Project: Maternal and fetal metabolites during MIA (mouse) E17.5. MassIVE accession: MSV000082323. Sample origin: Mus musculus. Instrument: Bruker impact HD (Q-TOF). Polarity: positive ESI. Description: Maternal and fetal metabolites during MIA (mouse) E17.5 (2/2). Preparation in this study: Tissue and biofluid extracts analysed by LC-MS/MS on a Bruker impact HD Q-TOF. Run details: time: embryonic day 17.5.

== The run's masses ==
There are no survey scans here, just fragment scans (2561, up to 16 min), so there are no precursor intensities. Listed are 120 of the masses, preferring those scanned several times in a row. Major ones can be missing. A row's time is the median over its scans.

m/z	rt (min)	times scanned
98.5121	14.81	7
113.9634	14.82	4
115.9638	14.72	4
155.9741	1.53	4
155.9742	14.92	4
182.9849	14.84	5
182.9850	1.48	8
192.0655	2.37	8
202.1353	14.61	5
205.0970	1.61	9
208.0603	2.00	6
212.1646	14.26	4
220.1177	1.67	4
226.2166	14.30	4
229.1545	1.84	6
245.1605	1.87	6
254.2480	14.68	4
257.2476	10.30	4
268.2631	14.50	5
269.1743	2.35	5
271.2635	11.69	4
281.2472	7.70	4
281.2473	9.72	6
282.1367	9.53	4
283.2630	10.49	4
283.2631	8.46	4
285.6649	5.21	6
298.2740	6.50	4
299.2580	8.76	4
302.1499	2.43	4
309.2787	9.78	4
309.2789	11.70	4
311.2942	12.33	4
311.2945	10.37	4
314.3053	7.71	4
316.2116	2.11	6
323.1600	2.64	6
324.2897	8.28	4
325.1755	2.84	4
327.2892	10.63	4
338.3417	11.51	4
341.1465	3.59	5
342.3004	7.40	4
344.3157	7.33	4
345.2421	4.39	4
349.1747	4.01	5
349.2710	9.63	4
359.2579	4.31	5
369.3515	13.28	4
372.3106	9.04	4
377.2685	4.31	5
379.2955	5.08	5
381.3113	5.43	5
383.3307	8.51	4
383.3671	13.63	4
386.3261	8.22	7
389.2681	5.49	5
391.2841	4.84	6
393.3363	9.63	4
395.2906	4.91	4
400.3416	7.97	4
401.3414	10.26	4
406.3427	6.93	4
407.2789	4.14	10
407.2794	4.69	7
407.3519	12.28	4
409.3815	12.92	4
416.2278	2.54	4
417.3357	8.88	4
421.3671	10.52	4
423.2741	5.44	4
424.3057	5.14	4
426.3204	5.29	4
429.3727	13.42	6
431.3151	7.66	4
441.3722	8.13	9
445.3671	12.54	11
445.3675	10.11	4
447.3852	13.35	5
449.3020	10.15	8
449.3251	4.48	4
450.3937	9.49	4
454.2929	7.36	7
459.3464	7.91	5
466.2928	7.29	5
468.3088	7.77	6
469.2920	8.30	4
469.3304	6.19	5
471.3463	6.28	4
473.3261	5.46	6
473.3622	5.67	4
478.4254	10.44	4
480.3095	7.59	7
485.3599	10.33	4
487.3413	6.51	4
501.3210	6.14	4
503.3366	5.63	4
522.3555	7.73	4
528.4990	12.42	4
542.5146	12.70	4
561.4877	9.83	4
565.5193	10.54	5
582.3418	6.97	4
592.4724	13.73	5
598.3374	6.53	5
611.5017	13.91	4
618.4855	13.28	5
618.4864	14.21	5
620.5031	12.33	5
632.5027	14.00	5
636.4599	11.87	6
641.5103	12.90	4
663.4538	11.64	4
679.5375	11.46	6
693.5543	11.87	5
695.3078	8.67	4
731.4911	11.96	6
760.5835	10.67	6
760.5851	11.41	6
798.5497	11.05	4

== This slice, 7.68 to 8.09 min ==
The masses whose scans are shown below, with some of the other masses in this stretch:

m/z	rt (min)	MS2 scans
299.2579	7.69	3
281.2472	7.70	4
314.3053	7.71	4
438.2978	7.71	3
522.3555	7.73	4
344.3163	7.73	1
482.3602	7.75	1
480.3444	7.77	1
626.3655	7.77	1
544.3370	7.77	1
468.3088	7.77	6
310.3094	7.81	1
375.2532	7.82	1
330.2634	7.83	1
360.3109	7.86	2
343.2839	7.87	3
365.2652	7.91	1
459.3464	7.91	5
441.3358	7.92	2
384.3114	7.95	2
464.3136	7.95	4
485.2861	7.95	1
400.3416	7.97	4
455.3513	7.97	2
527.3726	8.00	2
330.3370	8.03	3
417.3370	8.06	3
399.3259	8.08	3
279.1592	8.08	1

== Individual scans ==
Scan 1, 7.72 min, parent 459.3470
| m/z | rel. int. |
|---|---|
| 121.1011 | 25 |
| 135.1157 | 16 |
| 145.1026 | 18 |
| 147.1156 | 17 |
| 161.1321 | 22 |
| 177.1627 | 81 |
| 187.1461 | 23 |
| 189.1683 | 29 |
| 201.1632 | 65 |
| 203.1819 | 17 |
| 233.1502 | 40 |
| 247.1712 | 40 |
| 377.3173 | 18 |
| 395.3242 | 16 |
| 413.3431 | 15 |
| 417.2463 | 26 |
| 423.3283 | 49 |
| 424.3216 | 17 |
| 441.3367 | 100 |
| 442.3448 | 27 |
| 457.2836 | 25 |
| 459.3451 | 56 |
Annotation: The ion is C29H47O4+. This scan alone may not settle the call.

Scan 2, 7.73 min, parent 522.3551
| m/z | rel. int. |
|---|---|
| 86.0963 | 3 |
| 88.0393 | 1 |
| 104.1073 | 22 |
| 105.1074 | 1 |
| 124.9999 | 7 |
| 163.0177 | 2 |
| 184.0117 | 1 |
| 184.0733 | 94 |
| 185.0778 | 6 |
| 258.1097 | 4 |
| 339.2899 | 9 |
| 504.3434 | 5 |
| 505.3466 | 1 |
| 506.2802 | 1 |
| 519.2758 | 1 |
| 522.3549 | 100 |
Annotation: LPC 18:1, C26H52NO7P, [M+H]+; lysophosphatidylcholine by its class-specific fragments.
Annotated peaks:
522.3549 precursor
504.3434 C26H51NO6P+
339.2899 C21H39O3+
258.1097 C8H21NO6P+
184.0733 C5H15NO4P+
124.9999 C2H6O4P+
104.1073 C5H14NO+

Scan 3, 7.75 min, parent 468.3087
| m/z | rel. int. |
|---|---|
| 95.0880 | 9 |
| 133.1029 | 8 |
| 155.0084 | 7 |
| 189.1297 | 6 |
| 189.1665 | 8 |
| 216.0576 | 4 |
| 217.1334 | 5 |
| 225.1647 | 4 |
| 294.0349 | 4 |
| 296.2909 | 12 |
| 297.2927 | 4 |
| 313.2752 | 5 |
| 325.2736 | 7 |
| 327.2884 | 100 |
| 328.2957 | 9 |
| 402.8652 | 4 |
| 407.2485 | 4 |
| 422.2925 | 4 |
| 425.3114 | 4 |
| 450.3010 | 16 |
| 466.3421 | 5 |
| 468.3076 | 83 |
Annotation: Level 3: LPE 17:0 | C22H46NO7P | [M+H]+.
Annotated peaks:
468.3076 precursor
327.2884 C20H39O3+
325.2736 C20H37O3+

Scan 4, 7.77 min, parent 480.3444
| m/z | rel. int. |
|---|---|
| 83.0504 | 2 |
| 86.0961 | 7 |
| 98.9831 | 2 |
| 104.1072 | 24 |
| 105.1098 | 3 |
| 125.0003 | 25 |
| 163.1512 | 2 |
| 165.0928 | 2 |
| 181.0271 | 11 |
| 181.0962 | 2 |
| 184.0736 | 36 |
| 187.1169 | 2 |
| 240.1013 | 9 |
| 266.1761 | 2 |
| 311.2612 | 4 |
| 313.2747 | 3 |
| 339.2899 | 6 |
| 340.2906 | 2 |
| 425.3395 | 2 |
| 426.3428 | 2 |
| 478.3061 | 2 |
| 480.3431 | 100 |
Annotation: Ion C24H51NO6P+, likely [M+H]+ of C24H50NO6P; structure open. Confidence 0.95. Class: Glycerophospholipids.
Annotated peaks:
480.3431 precursor
425.3395 C22H50O5P+
339.2899 C21H39O3+
311.2612 C22H33N+•
184.0736 C5H15NO4P+
125.0003 C2H6O4P+
104.1072 C5H14NO+
98.9831 H4O4P+
86.0961 C5H12N+

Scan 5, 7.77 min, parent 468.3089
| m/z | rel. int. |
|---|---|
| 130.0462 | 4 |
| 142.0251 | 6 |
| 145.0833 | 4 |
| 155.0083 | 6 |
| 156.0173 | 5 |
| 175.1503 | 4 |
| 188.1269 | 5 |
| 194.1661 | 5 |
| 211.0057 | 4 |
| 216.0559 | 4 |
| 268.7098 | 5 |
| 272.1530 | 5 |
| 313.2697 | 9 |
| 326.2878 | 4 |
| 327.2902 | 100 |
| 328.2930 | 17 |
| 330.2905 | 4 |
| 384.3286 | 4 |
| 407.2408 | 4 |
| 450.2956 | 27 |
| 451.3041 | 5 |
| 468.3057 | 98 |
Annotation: [M+H]+ of LPE 17:0, C22H46NO7P (rule-based lipid annotation). The spectrum gives chain length, not branching or attachment site.
Annotated peaks:
468.3057 precursor
327.2902 C20H39O3+

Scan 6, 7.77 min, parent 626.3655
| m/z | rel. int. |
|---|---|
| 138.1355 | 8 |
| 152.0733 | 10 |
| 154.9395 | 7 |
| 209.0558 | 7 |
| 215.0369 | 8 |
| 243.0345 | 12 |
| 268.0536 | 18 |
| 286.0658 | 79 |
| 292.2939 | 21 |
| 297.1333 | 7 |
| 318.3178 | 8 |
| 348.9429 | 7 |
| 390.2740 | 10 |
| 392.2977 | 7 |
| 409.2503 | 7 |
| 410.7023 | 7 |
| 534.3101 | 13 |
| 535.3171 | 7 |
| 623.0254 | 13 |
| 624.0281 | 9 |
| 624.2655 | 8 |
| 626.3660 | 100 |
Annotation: Best ion formula, uncertain: C29H57NO11P+. Another ion of the same compound would help confirm this.

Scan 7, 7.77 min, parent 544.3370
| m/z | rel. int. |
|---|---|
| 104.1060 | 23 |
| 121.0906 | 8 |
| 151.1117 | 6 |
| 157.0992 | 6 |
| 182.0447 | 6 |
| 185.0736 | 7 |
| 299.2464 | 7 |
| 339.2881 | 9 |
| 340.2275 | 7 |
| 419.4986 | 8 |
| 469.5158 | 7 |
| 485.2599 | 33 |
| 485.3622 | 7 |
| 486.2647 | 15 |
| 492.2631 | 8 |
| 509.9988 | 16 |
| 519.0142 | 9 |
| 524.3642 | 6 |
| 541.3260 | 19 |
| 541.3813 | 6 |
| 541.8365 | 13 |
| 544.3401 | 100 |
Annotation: Comes out with scan 2, and the two masses fit one molecule, C26H52NO7P, as [M+H]+ there and [M+Na]+ here. Without that clue: Low-mass fragments fit 151.1117 C10H15O+.

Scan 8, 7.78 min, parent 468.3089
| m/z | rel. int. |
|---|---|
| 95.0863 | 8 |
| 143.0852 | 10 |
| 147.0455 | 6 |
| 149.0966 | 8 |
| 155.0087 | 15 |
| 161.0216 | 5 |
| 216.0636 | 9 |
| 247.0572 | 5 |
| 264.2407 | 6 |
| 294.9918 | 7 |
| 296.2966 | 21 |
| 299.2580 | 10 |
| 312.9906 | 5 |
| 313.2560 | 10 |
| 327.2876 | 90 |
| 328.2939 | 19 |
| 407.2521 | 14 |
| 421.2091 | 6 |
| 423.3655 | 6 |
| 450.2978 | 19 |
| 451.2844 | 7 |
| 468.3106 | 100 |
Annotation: LPE 17:0, C22H46NO7P, [M+H]+; lysophosphatidylethanolamine by its class-specific fragments.
Annotated peaks:
468.3106 precursor
450.2978 C22H45NO6P+
299.2580 C18H35O3+
216.0636 C5H15NO6P+
161.0216 C2H10O6P+
149.0966 C10H13O+
143.0852 C11H11+
95.0863 C7H11+

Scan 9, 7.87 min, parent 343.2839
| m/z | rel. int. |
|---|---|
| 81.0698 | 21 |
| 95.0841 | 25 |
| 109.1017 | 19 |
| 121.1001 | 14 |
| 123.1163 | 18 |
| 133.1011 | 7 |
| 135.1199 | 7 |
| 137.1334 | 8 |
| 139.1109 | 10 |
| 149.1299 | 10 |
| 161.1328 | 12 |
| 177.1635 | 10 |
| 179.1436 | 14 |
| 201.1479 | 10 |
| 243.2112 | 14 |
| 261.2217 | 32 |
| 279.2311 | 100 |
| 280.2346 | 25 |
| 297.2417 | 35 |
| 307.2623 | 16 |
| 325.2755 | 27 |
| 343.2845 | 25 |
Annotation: Ion C20H39O4+, likely [M+H]+ of C20H38O4; structure open. Confidence 0.82. Class: Fatty Acyls.
Annotated peaks:
343.2845 precursor
307.2623 C20H35O2+
297.2417 C18H33O3+
279.2311 C18H31O2+
261.2217 C18H29O+
243.2112 C18H27+
201.1479 C11H21O3+
179.1436 C12H19O+
177.1635 C13H21+
161.1328 C12H17+
139.1109 C9H15O+
133.1011 C10H13+
123.1163 C9H15+
121.1001 C9H13+
109.1017 C8H13+
81.0698 C6H9+

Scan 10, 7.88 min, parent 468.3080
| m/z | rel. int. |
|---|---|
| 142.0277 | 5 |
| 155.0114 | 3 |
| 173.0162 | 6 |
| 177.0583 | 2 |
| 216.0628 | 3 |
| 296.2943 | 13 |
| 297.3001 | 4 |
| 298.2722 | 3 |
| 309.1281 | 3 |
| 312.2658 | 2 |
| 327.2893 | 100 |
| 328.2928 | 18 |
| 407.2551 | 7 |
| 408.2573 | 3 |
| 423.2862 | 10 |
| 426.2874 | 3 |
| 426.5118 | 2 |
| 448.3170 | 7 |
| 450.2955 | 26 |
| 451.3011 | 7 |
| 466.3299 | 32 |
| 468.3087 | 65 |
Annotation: Lipid: LPE 17:0 (C22H46NO7P, [M+H]+).
Annotated peaks:
468.3087 precursor
423.2862 C21H44O6P+
407.2551 C20H40O6P+
327.2893 C20H39O3+
296.2943 C19H38NO+

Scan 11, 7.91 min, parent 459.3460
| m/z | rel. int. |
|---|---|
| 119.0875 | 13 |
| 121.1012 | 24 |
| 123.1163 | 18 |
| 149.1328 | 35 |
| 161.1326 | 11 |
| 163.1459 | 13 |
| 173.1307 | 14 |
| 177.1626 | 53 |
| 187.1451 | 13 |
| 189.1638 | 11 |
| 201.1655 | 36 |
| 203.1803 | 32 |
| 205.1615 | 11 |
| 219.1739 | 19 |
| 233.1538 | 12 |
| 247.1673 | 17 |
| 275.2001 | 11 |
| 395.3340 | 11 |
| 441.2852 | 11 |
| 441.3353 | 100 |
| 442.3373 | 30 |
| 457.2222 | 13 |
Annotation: The ion is C29H47O4+. This scan alone may not settle the call.

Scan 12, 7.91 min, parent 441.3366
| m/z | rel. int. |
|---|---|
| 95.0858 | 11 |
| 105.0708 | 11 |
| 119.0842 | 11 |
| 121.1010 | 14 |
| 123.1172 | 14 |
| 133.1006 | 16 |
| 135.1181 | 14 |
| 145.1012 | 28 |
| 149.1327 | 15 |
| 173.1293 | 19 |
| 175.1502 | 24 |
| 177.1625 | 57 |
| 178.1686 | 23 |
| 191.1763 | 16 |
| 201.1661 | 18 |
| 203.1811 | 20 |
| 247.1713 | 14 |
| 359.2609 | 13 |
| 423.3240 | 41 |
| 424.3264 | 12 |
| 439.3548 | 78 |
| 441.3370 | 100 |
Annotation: Best ion formula, uncertain: C29H45O3+.

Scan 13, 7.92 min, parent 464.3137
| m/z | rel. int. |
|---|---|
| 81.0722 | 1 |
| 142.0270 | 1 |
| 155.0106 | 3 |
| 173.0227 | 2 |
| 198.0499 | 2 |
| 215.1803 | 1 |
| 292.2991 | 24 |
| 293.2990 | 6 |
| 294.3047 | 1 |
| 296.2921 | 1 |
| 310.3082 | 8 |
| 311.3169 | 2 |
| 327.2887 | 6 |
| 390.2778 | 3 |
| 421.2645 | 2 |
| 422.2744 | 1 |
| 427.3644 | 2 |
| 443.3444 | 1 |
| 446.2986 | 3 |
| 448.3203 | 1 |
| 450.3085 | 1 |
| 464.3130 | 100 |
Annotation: Ion C23H47NO6P+, likely [M+H]+ of C23H46NO6P; structure open. Confidence 0.94. Class: Glycerophospholipids.
Annotated peaks:
464.3130 precursor
390.2778 C20H41NO4P+
327.2887 C20H39O3+
292.2991 C20H38N+
155.0106 C3H8O5P+
142.0270 C2H9NO4P+

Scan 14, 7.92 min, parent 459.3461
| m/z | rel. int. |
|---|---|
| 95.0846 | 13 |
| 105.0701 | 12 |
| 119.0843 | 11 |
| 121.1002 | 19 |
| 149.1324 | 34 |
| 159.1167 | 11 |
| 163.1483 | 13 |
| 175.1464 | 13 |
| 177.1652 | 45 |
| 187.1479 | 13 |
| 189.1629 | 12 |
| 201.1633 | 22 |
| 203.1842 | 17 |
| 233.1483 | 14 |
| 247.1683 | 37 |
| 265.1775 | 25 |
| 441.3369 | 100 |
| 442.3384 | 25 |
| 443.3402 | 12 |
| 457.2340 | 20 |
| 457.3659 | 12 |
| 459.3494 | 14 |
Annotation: The ion is C29H47O4+. This scan alone may not settle the call. Confidence 0.97.
Annotated peaks:
459.3494 precursor
441.3369 C29H45O3+
247.1683 C16H23O2+
201.1633 C15H21+
189.1629 C14H21+
187.1479 C14H19+
163.1483 C12H19+
159.1167 C12H15+
149.1324 C11H17+
121.1002 C9H13+
105.0701 C8H9+
95.0846 C7H11+
Possible structures for C29H46O4 [M+H]+ (probability):
Platanic acid, CC(=O)C1CCC2(C(=O)O)CCC3(C)C(CCC4C5(C)CCC(O)C(C)(C)C5CCC43C)C12, p=17%
CC1(C(=O)O)CC(O)C2CCC3(C)C(=CCC4C5(C)CCC(O)C(C)(C)C5CCC43C)C2C1, p=3%
not listed, p=80%

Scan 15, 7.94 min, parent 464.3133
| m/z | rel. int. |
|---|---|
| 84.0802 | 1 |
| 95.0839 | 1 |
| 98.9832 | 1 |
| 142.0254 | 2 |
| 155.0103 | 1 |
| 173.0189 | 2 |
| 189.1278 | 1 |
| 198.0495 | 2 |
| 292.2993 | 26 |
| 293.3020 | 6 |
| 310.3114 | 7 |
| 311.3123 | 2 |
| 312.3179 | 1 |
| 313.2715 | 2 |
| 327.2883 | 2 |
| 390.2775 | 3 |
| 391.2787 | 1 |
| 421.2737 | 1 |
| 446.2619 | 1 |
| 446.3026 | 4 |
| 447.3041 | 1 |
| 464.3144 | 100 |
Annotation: Ion C23H47NO6P+, likely [M+H]+ of C23H46NO6P; structure open. Confidence 0.95. Class: Glycerophospholipids.
Annotated peaks:
464.3144 precursor
446.3026 C23H45NO5P+
390.2775 C20H41NO4P+
327.2883 C20H39O3+
292.2993 C20H38N+
189.1278 C13H17O+
155.0103 C3H8O5P+
142.0254 C2H9NO4P+
Possible structures for C23H46NO6P [M+H]+ (probability):
CCCCCC=CCC=CCCCCCCCCNCCOP(=O)(O)OCC(O)CO (in silico), p=14%
not listed, p=86%

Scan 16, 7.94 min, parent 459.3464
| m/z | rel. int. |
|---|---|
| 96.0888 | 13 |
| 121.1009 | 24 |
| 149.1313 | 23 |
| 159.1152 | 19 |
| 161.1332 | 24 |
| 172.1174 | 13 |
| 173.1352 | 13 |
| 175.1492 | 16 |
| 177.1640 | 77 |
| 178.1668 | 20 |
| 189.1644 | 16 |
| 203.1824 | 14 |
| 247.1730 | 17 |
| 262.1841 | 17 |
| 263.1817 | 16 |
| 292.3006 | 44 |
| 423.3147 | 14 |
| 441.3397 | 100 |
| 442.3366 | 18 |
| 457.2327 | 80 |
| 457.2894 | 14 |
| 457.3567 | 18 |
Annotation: The ion is C29H47O4+.

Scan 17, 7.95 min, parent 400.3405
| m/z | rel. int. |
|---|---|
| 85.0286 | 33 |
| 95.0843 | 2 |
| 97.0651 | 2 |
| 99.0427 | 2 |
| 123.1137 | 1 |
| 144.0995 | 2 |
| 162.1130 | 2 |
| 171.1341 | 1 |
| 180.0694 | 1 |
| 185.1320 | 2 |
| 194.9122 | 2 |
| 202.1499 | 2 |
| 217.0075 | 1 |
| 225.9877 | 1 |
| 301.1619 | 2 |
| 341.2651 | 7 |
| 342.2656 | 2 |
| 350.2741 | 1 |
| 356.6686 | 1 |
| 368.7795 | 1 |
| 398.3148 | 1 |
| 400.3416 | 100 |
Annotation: Best ion formula, uncertain: C23H46NO4+. Confidence 0.87. Class: Fatty Acyls.
Annotated peaks:
400.3416 precursor
185.1320 C14H17+
162.1130 C7H16NO3+
97.0651 C6H9O+
85.0286 C4H5O2+

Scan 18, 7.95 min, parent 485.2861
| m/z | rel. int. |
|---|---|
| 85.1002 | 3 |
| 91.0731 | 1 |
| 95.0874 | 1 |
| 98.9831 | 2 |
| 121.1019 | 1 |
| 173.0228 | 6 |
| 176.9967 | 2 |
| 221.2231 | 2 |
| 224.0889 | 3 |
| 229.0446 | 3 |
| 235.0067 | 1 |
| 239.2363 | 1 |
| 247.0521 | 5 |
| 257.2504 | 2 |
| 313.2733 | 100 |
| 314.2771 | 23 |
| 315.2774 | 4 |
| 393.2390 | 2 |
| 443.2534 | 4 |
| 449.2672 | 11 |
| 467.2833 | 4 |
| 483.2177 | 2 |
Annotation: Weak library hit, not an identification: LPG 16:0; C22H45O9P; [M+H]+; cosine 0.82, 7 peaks.

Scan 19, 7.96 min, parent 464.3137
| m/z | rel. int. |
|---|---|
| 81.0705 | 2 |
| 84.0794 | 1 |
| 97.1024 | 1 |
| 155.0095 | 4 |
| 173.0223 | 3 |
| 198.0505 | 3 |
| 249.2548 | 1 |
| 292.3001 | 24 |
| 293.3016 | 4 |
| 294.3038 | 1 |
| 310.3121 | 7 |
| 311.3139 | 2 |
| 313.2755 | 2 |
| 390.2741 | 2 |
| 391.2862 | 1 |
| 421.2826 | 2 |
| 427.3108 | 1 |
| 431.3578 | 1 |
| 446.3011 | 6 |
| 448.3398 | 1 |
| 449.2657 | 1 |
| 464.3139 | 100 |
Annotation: A weak lead: LPE O-18:2, C23H46NO6P, [M+H]+. This scan alone may not settle the call. Confidence 0.54.
Annotated peaks:
464.3139 precursor
446.3011 C23H45NO5P+
292.3001 C20H38N+
155.0095 C3H8O5P+
81.0705 C6H9+

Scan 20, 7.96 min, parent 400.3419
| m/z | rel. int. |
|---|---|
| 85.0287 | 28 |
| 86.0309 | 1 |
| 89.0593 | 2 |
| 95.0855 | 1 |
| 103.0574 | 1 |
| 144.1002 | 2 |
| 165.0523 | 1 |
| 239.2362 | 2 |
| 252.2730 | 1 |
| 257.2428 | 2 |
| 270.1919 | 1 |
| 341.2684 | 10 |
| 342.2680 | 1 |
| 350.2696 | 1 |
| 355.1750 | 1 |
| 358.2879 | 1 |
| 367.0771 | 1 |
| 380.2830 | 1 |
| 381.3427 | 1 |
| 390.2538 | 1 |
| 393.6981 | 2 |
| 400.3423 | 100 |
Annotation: The ion is C23H46NO4+. Confidence 0.97. Class: Fatty Acyls. This scan alone may not settle the call.
Annotated peaks:
400.3423 precursor
341.2684 C20H37O4+
239.2362 C16H31O+
85.0287 C4H5O2+

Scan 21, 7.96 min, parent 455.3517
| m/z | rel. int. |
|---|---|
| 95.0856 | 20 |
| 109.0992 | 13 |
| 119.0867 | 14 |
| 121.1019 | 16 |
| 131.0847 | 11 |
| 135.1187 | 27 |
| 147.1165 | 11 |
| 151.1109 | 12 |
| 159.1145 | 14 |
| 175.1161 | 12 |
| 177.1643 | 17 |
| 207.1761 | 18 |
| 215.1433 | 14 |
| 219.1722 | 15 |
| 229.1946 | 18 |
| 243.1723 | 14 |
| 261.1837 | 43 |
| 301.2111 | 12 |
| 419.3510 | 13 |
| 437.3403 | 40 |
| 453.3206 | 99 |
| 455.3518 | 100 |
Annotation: The ion is C30H47O3+. This scan alone may not settle the call.

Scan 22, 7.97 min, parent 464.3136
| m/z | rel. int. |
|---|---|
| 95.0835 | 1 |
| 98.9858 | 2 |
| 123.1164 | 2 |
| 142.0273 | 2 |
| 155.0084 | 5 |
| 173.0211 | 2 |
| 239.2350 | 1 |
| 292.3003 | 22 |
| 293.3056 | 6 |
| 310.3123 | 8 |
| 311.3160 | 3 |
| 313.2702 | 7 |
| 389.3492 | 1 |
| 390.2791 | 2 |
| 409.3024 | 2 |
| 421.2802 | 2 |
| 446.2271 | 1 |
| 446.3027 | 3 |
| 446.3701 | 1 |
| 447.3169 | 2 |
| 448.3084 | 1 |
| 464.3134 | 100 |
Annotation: A weak lead: LPE O-18:2, C23H46NO6P, [M+H]+.

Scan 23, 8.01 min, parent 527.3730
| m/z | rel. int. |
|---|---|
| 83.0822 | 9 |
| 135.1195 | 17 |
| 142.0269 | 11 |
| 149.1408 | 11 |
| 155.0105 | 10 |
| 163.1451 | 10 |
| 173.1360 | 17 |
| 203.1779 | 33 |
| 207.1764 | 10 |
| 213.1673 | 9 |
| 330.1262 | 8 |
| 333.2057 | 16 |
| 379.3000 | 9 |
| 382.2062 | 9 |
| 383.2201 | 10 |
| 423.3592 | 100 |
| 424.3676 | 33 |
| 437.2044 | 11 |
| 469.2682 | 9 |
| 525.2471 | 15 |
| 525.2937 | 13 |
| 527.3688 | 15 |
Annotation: Best ion formula, uncertain: C33H51O5+.

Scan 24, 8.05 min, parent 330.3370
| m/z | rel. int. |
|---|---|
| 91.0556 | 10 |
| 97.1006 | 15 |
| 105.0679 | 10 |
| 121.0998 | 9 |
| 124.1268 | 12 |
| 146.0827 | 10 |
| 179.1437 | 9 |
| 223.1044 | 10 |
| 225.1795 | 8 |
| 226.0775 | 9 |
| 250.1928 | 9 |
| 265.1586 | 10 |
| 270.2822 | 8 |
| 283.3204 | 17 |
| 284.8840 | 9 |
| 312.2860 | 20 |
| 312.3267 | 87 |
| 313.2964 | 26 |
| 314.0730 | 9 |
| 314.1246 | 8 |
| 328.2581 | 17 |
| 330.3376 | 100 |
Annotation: Best ion formula, uncertain: C20H44NO2+.

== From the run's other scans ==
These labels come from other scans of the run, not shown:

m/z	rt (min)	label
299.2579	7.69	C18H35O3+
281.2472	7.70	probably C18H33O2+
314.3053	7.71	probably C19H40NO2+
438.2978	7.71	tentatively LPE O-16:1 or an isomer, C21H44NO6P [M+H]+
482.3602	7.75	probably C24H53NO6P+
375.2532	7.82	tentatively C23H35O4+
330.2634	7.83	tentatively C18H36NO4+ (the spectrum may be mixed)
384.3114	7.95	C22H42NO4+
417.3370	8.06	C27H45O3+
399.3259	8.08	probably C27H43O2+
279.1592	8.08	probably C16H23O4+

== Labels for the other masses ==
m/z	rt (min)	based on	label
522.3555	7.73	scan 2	LPC 18:1, C26H52NO7P [M+H]+
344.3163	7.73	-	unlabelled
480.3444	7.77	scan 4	probably C24H50NO6P [M+H]+
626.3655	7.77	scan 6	tentatively C29H57NO11P+
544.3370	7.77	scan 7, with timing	probably [M+Na]+ of the molecule that gives 522.3555 (LPC 18:1)
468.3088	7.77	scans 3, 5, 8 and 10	LPE 17:0, C22H46NO7P [M+H]+
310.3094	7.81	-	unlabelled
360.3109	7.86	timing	probably [M+NH4]+ of the molecule that gives 343.2839 (C20H38O4)
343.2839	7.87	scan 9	probably C20H38O4 [M+H]+
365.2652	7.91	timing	probably [M+Na]+ of the molecule that gives 343.2839 (C20H38O4)
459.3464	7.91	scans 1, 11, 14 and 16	probably C29H47O4+
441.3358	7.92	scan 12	tentatively C29H45O3+
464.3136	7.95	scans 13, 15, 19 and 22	tentatively LPE O-18:2, C23H46NO6P [M+H]+
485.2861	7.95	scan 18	unlabelled
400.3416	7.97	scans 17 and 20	tentatively C23H46NO4+
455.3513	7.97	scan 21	probably C30H47O3+
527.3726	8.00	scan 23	tentatively C33H51O5+
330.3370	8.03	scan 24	tentatively C20H44NO2+

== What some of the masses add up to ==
- At 7.73 min, 2 masses probably come from one molecule, LPC 18:1 (C26H52NO7P): 522.3555 [M+H]+ and 544.3370 [M+Na]+.
- At 7.87 min, 3 masses probably come from one molecule, C20H38O4: 343.2839 [M+H]+, 365.2652 [M+Na]+ and 360.3109 [M+NH4]+.